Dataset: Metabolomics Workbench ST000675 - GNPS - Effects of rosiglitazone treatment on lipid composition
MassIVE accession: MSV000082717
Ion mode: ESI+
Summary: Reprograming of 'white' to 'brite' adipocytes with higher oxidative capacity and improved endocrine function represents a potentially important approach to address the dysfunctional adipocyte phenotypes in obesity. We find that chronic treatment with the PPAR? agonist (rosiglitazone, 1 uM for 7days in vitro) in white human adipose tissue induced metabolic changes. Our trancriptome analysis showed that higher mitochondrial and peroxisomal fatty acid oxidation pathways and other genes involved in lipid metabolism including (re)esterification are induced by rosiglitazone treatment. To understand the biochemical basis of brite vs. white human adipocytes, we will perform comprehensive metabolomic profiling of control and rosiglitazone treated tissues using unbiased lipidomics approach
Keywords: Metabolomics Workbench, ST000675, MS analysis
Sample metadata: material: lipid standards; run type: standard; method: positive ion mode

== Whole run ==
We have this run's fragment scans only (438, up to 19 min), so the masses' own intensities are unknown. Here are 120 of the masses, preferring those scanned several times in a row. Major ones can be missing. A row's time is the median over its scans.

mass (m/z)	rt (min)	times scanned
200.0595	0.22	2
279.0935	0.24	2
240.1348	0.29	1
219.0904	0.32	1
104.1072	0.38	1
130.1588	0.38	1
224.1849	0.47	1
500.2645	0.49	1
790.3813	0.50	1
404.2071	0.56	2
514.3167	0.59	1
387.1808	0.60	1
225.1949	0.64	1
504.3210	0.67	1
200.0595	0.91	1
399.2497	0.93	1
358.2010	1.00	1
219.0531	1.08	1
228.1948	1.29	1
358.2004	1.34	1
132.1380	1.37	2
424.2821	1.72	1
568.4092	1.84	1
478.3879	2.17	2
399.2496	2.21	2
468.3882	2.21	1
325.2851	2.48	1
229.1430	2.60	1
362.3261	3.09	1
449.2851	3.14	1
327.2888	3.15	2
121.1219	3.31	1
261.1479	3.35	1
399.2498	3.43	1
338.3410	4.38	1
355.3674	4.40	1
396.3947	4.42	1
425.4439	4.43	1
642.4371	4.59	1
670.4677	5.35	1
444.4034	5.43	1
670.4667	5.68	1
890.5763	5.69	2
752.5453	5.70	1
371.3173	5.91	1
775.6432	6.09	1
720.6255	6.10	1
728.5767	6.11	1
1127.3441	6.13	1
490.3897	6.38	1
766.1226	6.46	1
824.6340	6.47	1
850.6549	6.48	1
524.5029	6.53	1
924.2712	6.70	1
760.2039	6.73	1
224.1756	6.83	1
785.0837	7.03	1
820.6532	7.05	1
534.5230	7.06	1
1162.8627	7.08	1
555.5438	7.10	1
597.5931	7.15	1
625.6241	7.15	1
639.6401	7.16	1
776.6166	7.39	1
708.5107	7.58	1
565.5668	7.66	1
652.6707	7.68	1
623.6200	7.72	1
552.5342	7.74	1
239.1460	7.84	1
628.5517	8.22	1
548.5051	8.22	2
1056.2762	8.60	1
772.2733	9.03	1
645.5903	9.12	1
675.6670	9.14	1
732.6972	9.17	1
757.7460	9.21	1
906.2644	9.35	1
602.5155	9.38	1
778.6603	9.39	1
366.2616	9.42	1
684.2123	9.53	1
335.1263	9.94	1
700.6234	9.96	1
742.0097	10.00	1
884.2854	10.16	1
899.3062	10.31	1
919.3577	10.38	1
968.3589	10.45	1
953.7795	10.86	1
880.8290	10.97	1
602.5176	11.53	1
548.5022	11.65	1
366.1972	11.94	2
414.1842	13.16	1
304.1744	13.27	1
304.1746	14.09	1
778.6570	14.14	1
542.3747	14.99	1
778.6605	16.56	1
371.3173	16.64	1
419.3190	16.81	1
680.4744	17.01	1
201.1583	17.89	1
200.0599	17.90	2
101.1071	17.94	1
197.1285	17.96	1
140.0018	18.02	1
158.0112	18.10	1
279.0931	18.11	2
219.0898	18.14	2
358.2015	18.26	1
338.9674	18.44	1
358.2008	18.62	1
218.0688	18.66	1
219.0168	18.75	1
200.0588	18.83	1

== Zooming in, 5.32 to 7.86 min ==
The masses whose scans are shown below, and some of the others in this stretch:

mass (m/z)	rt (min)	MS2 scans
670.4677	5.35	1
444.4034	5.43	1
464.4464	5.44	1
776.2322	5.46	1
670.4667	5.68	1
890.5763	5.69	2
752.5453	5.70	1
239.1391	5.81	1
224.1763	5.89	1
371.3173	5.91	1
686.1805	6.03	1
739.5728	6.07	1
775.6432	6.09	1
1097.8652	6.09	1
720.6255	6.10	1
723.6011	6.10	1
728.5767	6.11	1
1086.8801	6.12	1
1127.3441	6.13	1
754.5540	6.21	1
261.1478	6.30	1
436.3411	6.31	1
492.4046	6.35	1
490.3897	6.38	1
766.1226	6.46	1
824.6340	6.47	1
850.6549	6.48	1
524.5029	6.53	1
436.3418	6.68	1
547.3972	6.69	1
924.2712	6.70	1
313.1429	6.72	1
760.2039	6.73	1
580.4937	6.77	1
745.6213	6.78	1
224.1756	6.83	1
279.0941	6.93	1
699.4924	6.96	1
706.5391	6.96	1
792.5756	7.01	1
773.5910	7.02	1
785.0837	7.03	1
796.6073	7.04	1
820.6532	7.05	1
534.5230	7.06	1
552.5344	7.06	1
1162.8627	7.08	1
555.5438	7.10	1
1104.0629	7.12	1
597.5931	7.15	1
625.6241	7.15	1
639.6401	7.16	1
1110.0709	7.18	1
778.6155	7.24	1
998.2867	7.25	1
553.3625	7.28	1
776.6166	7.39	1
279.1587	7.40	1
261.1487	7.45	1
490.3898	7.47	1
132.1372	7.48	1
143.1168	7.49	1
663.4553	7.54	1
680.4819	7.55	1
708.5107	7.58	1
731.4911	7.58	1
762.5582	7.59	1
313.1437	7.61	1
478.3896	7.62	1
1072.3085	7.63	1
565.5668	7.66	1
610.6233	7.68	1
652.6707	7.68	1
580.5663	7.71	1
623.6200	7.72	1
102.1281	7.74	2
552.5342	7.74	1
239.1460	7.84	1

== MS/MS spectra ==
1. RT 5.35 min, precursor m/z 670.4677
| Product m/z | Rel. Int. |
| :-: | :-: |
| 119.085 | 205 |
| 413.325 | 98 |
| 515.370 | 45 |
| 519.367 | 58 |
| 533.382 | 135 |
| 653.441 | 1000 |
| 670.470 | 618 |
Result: C40H64NO7+; most likely C40H60O7 as [M+NH4]+. No structure assigned. (p = 0.79).
Annotated peaks: 670.470: C40H64NO7+ (precursor); 653.441: C40H61O7+; 533.382: C32H53O6+; 519.367: C31H51O6+; 515.370: C32H51O5+; 413.325: C24H45O5+; 119.085: C9H11+

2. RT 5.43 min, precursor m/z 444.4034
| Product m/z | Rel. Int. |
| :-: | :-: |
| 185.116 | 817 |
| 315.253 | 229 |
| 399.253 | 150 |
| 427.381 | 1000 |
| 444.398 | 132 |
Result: C26H54NO4+; most likely C26H50O4 as [M+NH4]+. No structure assigned. (p = 0.98). Likely class: Fatty Acyls.
Annotated peaks: 427.381: C26H51O4+; 315.253: C18H35O4+; 185.116: C10H17O3+

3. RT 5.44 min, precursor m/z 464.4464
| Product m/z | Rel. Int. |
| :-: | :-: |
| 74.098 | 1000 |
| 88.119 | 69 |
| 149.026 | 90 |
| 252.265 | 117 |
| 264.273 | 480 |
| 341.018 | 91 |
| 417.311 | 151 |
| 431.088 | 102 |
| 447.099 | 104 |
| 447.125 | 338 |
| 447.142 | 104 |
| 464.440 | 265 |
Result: Best ion formula, uncertain: C30H58NO2+. This ion alone may not settle the call.

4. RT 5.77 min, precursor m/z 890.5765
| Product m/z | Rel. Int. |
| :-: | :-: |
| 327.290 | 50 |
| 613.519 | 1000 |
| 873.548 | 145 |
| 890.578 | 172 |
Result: C46H85NO13P+; most likely C46H81O13P as [M+NH4]+. No structure assigned. (p = 0.99). Likely class: Glycerophospholipids.
Annotated peaks: 890.578: C46H85NO13P+ (precursor); 873.548: C46H82O13P+; 613.519: C40H69O4+; 327.290: C20H39O3+

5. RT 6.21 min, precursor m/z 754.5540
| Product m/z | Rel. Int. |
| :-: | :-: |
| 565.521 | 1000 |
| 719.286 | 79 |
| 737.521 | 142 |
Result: phosphatidylglycerol (or its isomer BMP); PG 33:0; C39H77O10P; [M+NH4]+. Only the total of carbons and double bonds is known.
Annotated peaks: 565.521: C36H69O4+

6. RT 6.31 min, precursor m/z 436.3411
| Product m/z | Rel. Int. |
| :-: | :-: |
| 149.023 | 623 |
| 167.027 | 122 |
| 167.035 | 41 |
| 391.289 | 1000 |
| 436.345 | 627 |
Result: C26H46NO4+; most likely C26H42O4 as [M+NH4]+. No structure assigned. (p = 0.93). Likely class: Benzene and substituted derivatives.
Annotated peaks: 436.345: C26H46NO4+ (precursor); 391.289: C24H39O4+; 167.035: C8H7O4+; 149.023: C8H5O3+

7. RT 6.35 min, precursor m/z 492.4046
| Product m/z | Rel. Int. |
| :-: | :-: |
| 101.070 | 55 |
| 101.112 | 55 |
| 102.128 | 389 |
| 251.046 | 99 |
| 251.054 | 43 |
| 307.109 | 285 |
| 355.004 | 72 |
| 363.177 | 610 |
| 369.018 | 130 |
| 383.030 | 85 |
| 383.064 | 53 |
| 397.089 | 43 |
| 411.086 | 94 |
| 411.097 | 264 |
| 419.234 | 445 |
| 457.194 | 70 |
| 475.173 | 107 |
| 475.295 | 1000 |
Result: Small ions: 102.128 C6H16N+, 101.070 C4H9N2O+. No confident formula. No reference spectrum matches.

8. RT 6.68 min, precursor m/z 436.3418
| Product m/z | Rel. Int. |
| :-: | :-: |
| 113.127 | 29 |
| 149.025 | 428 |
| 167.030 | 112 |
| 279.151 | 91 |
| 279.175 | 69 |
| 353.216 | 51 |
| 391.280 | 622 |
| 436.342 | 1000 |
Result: Composition C26H46NO4+; not identified further. A better scan would help confirm this.

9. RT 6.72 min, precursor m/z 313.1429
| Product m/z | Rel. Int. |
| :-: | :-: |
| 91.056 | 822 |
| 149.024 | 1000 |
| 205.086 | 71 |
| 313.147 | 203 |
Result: [M+H]+ of C19H20O4; probably Benzyl butyl phthalate, CCCCOC(=O)c1ccccc1C(=O)OCc1ccccc1 or a near isomer. (p = 0.81). Likely class: Benzene and substituted derivatives.
Structure candidates for C19H20O4 [M+H]+, most likely first: 0.45 Benzyl butyl phthalate, CCCCOC(=O)c1ccccc1C(=O)OCc1ccccc1; 0.55 none of these
Annotated peaks: 313.147: C19H21O4+ (precursor); 205.086: C12H13O3+; 149.024: C8H5O3+; 91.056: C7H7+

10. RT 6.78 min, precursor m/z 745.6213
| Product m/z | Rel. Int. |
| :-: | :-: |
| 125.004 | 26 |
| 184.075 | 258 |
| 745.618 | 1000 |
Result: C42H86N2O6P+; most likely C42H85N2O6P as [M+H]+. No structure assigned. (p = 1.00)

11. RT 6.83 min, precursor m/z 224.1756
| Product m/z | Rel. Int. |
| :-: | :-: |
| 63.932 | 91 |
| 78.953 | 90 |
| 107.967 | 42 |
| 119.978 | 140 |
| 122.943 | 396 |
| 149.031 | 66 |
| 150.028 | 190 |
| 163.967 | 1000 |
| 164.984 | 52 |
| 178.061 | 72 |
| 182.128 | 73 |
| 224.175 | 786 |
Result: Likely inorganic or metal-containing ion. (p = 0.80)

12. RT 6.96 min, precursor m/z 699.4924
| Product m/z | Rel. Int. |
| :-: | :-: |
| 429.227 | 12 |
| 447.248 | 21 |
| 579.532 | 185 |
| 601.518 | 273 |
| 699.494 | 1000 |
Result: Likely the lipid PA 34:0 (C37H73O8P, [M+Na]+). (p = 0.72).
Annotated peaks: 699.494: C37H73NaO8P+ (precursor); 601.518: C37H70NaO4+; 579.532: C35H72NaO4+

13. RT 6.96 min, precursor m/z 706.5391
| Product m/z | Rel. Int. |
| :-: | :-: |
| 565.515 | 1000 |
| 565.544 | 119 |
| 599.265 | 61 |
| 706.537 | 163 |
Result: C38H77NO8P+; most likely C38H76NO8P as [M+H]+. No structure assigned. (p = 0.81) Likely class: Glycerophospholipids.

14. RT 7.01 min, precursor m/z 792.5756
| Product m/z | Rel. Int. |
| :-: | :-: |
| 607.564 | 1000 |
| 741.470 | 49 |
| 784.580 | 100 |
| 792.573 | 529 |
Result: [M+H]+ of PS 36:0, C42H82NO10P (rule-based lipid annotation). Only the total of carbons and double bonds is known.

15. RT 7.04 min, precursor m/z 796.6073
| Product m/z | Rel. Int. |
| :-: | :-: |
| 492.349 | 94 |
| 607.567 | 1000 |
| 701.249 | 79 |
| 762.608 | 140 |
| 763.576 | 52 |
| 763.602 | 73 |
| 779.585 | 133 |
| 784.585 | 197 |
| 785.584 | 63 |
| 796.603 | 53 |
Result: Lipid: PG 36:0 (C42H83O10P, [M+NH4]+).
Annotated peaks: 796.603: C42H87NO10P+ (precursor); 779.585: C42H84O10P+; 607.567: C39H75O4+

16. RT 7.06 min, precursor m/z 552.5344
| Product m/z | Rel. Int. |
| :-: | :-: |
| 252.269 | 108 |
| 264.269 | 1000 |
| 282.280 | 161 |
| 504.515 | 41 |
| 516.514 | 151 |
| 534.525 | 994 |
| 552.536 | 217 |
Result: Fragments are those of a ceramide. Mass fits Cer 18:1;O2/17:0, C35H69NO3, as [M+H]+.
Annotated peaks: 552.536: C35H70NO3+ (precursor); 534.525: C35H68NO2+; 516.514: C35H66NO+; 504.515: C34H66NO+; 282.280: C18H36NO+; 264.269: C18H34N+; 252.269: C17H34N+

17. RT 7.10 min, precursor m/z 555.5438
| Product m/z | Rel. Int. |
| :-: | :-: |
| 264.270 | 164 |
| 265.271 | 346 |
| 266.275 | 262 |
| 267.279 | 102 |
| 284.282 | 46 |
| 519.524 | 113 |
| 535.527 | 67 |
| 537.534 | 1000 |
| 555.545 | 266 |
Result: Neutral losses: H2O to 537.534, 2 H2O to 519.524. No confident formula. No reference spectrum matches.

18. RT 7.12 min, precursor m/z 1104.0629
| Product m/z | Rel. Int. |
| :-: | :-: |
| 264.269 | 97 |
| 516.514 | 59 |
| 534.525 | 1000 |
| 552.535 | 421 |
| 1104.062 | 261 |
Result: Appears at about the same time as scan 16, and the two masses fit one molecule, C35H69NO3, as [M+H]+ there and [2M+H]+ here. So this ion is probably C70H139N2O6+.

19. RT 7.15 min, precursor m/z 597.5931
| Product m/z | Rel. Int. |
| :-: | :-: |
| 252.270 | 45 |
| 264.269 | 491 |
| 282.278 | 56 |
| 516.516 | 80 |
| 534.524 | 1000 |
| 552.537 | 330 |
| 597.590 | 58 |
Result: Likely the lipid Cer 37:1;O2 (C37H73NO3, [M+NH4]+). (p = 0.81).
Annotated peaks: 597.590: C37H77N2O3+ (precursor); 552.537: C35H70NO3+; 534.524: C35H68NO2+; 516.516: C35H66NO+; 282.278: C18H36NO+; 264.269: C18H34N+; 252.270: C17H34N+

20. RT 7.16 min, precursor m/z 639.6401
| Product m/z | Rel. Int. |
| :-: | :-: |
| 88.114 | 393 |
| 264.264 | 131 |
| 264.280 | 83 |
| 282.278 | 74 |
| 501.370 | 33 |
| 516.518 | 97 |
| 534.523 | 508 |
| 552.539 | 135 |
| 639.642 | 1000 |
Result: Small ions: 88.114 C5H14N+. Ranked ion formulas (unconfirmed): C40H83N2O3+, score 0.19. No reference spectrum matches.

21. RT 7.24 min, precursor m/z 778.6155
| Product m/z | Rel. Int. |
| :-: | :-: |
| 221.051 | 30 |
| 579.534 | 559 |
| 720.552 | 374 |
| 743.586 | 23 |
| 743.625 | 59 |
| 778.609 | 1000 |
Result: Best ion formula, uncertain: C44H86NNaO6P+. This ion alone may not settle the call.

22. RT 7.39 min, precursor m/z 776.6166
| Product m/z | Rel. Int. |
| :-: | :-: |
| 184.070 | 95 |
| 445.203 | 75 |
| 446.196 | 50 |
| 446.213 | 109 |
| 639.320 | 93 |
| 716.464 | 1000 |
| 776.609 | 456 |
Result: Best ion formula, uncertain: C43H87NO8P+. A better scan would help confirm this. Some main peaks are unassigned, so the spectrum may be mixed.

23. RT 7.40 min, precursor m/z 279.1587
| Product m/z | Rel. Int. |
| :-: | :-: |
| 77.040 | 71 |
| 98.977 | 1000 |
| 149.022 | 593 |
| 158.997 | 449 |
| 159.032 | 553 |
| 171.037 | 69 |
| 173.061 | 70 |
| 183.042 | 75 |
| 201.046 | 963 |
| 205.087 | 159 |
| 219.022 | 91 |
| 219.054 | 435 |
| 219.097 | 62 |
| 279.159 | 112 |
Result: Likely calcium adduct ion: CaC10H27N2O4+. (p = 0.73)

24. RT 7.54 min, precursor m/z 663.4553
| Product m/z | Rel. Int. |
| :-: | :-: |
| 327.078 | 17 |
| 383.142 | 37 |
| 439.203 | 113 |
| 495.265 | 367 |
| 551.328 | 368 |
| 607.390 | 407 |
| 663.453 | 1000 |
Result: Putatively Tris(2,4-di-tert-butylphenyl)phosphate (C42H63O4P, [M+H]+): CC(C)(C)c1ccc(OP(=O)(Oc2ccc(C(C)(C)C)cc2C(C)(C)C)Oc2ccc(C(C)(C)C)cc2C(C)(C)C)c(C(C)(C)C)c1 Regioisomers cannot be ruled out by MS2. Compound class: Organic phosphoric acids and derivatives.
Annotated peaks: 663.453: C42H64O4P+ (precursor); 607.390: C38H56O4P+; 551.328: C34H48O4P+; 495.265: C30H40O4P+; 439.203: C26H32O4P+; 383.142: C22H24O4P+

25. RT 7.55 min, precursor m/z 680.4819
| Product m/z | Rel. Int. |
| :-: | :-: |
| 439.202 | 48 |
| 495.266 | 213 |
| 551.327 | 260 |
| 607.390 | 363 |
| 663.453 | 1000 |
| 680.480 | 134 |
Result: Elutes with scan 24, and the two masses fit one molecule, C42H63O4P, as [M+H]+ there and [M+NH4]+ here. [M+NH4]+ of C42H63O4P, probably Tris(2,4-di-tert-butylphenyl)phosphate, CC(C)(C)c1ccc(OP(=O)(Oc2ccc(C(C)(C)C)cc2C(C)(C)C)Oc2ccc(C(C)(C)C)cc2C(C)(C)C)c(C(C)(C)C)c1. (p = 0.73). Likely class: Organic phosphoric acids and derivatives.
Structure candidates for C42H63O4P [M+NH4]+, most likely first: 0.73 Tris(2,4-di-tert-butylphenyl)phosphate, CC(C)(C)c1ccc(OP(=O)(Oc2ccc(C(C)(C)C)cc2C(C)(C)C)Oc2ccc(C(C)(C)C)cc2C(C)(C)C)c(C(C)(C)C)c1; 0.27 none of these
Annotated peaks: 680.480: C42H67NO4P+ (precursor); 663.453: C42H64O4P+; 607.390: C38H56O4P+; 551.327: C34H48O4P+; 495.266: C30H40O4P+; 439.202: C26H32O4P+

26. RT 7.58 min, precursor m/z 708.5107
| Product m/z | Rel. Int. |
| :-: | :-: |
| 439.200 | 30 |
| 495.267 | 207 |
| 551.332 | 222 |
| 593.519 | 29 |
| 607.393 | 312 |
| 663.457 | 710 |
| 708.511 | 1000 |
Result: Neutral losses: C2H7N to 663.457. Ranked ion formulas (unconfirmed): C37H75NO9P+, score 0.10. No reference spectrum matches.

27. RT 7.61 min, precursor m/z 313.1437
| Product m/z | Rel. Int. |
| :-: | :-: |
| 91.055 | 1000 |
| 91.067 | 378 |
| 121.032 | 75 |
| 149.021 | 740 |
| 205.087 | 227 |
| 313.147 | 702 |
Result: Best ion formula, uncertain: C19H21O4+. A better scan would help confirm this. (p = 0.90).
Structure candidates for C19H20O4 [M+H]+, most likely first: 0.32 Benzyl butyl phthalate, CCCCOC(=O)c1ccccc1C(=O)OCc1ccccc1; 0.05 2-(1-phenylpentoxycarbonyl)benzoic acid, CCCCC(OC(=O)c1ccccc1C(=O)O)c1ccccc1; 0.03 2-(3-methyl-1-phenylbutan-2-yl)oxycarbonylbenzoic acid, CC(C)C(Cc1ccccc1)OC(=O)c1ccccc1C(=O)O; 0.03 2-(1-phenylpentan-2-yloxycarbonyl)benzoic acid, CCCC(Cc1ccccc1)OC(=O)c1ccccc1C(=O)O; 0.57 none of these
Annotated peaks: 313.147: C19H21O4+ (precursor); 205.087: C12H13O3+; 91.055: C7H7+

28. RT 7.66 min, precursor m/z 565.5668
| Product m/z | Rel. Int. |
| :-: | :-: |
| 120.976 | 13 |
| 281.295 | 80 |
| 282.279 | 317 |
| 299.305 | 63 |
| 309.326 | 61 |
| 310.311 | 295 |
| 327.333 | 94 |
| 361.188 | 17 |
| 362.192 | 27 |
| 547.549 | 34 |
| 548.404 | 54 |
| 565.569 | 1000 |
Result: [M+H]+ of C36H72N2O2; probably N-[2-(hexadecanoylamino)ethyl]octadecanamide, CCCCCCCCCCCCCCCCCC(=O)NCCNC(=O)CCCCCCCCCCCCCCC or a near isomer. (p = 0.72).
Annotated peaks: 565.569: C36H73N2O2+ (precursor); 310.311: C20H40NO+; 309.326: C20H41N2+; 299.305: C18H39N2O+; 282.279: C18H36NO+; 281.295: C18H37N2+

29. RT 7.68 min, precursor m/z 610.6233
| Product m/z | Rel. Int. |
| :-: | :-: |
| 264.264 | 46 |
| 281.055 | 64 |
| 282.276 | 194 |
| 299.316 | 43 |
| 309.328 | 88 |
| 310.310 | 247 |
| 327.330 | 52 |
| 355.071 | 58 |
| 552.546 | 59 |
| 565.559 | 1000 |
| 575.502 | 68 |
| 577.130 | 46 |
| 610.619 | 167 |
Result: Ranked ion formulas (unconfirmed): C38H80N3O2+, score 0.12. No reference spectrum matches.

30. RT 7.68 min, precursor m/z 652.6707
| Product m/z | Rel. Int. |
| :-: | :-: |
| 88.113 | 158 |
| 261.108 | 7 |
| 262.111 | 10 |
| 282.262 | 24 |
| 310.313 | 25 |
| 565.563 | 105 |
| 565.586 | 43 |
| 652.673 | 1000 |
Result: Small ions: 88.113 C5H14N+. Ranked ion formulas (unconfirmed): C46H86N+, score 0.24. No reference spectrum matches.

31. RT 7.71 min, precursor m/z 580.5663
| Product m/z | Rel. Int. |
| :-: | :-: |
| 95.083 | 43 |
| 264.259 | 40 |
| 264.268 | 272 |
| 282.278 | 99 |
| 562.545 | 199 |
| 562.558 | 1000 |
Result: Tentatively the lipid Cer 37:1;O2 (C37H73NO3, [M+H]+). (p = 0.67).
Annotated peaks: 562.558: C37H72NO2+; 282.278: C18H36NO+; 264.268: C18H34N+

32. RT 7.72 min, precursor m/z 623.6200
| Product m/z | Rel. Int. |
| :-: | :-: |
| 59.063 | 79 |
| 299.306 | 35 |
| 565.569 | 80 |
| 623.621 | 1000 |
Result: Best ion formula, uncertain: C41H83OS+. A better scan would help confirm this.

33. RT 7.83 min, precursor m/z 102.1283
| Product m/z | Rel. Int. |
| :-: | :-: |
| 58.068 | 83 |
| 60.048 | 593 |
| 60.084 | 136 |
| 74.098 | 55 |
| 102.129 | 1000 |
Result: Best ion formula, uncertain: C6H16N+.

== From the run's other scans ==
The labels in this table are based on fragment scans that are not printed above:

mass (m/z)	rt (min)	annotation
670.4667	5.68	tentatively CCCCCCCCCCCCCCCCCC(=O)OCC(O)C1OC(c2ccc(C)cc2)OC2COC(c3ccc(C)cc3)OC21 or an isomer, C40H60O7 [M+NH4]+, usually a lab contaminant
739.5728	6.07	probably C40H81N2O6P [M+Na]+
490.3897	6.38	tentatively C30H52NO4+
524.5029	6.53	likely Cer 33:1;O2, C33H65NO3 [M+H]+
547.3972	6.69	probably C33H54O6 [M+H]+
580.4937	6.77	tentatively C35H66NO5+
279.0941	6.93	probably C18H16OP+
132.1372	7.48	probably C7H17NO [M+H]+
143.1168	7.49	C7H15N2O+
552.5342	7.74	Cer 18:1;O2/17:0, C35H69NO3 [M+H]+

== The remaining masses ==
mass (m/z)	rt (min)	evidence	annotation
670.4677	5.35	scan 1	probably C40H60O7 [M+NH4]+
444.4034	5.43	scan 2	probably C26H50O4 [M+NH4]+
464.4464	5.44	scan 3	tentatively C30H58NO2+
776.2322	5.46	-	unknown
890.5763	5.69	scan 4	probably C46H81O13P [M+NH4]+
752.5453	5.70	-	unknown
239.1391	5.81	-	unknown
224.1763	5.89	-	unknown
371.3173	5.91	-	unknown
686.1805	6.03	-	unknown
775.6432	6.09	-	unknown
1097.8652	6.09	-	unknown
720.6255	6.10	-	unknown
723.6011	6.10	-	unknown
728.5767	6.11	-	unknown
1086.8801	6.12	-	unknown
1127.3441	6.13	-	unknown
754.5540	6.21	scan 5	PG 33:0 or its isomer BMP, C39H77O10P [M+NH4]+
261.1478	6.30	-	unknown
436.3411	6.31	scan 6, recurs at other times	probably C26H42O4 [M+NH4]+ (perhaps background, or a peak's tail)
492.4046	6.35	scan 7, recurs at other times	unknown (perhaps background, or a peak's tail)
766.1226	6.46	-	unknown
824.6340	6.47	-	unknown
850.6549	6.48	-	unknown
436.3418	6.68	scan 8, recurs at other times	probably C26H46NO4+ (perhaps background, or a peak's tail)
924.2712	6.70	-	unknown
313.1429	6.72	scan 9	likely Benzyl butyl phthalate or an isomer, C19H20O4 [M+H]+, usually a lab contaminant
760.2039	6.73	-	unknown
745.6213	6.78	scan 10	probably C42H85N2O6P [M+H]+
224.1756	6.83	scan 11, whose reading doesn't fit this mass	unknown
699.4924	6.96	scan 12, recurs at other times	likely PA 34:0, C37H73O8P [M+Na]+ (perhaps background, or a peak's tail)
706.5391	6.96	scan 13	probably C38H76NO8P [M+H]+
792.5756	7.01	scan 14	PS 36:0, C42H82NO10P [M+H]+
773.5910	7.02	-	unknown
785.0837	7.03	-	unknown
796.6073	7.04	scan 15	PG 36:0 or its isomer BMP, C42H83O10P [M+NH4]+
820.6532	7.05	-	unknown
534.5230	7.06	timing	probably [M+H-H2O]+ of the molecule that gives 552.5344 (Cer 18:1;O2/17:0)
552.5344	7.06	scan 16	Cer 18:1;O2/17:0, C35H69NO3 [M+H]+
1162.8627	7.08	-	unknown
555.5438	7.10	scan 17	unknown
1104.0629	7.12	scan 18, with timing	probably [2M+H]+ of the molecule that gives 552.5344 (Cer 18:1;O2/17:0)
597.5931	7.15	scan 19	likely Cer 37:1;O2, C37H73NO3 [M+NH4]+
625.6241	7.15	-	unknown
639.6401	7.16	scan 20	unknown
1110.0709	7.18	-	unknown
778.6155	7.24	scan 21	tentatively C44H86NNaO6P+
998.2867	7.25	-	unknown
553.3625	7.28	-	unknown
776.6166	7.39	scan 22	tentatively C43H87NO8P+ (the spectrum may be mixed)
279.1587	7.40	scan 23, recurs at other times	probably a calcium adduct ion (perhaps background, or a peak's tail)
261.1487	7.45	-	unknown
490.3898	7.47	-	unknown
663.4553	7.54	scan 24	putatively Tris(2,4-di-tert-butylphenyl)phosphate, C42H63O4P [M+H]+, usually a lab contaminant
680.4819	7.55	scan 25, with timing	probably [M+NH4]+ of the molecule that gives 663.4553 (putatively Tris(2,4-di-tert-butylphenyl)phosphate), usually a lab contaminant
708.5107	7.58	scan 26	unknown
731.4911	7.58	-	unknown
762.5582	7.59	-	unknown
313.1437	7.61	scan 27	tentatively C19H21O4+
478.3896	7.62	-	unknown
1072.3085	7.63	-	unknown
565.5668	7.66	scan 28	likely N-[2-(hexadecanoylamino)ethyl]octadecanamide or an isomer, C36H72N2O2 [M+H]+, usually a lab contaminant
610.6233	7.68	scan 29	unknown
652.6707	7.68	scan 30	unknown
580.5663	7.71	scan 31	tentatively Cer 37:1;O2, C37H73NO3 [M+H]+
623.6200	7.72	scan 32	tentatively C41H83OS+
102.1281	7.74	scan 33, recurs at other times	tentatively C6H16N+ (perhaps background, or a peak's tail)
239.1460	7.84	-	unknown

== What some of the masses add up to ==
- At 7.06 min, 3 masses probably come from one molecule, Cer 18:1;O2/17:0 (C35H69NO3): 552.5344 [M+H]+, 534.5230 [M+H-H2O]+ and 1104.0629 [2M+H]+.
- At 7.54 min, 2 masses probably come from one molecule, putatively Tris(2,4-di-tert-butylphenyl)phosphate (C42H63O4P), usually a lab contaminant: 663.4553 [M+H]+ and 680.4819 [M+NH4]+.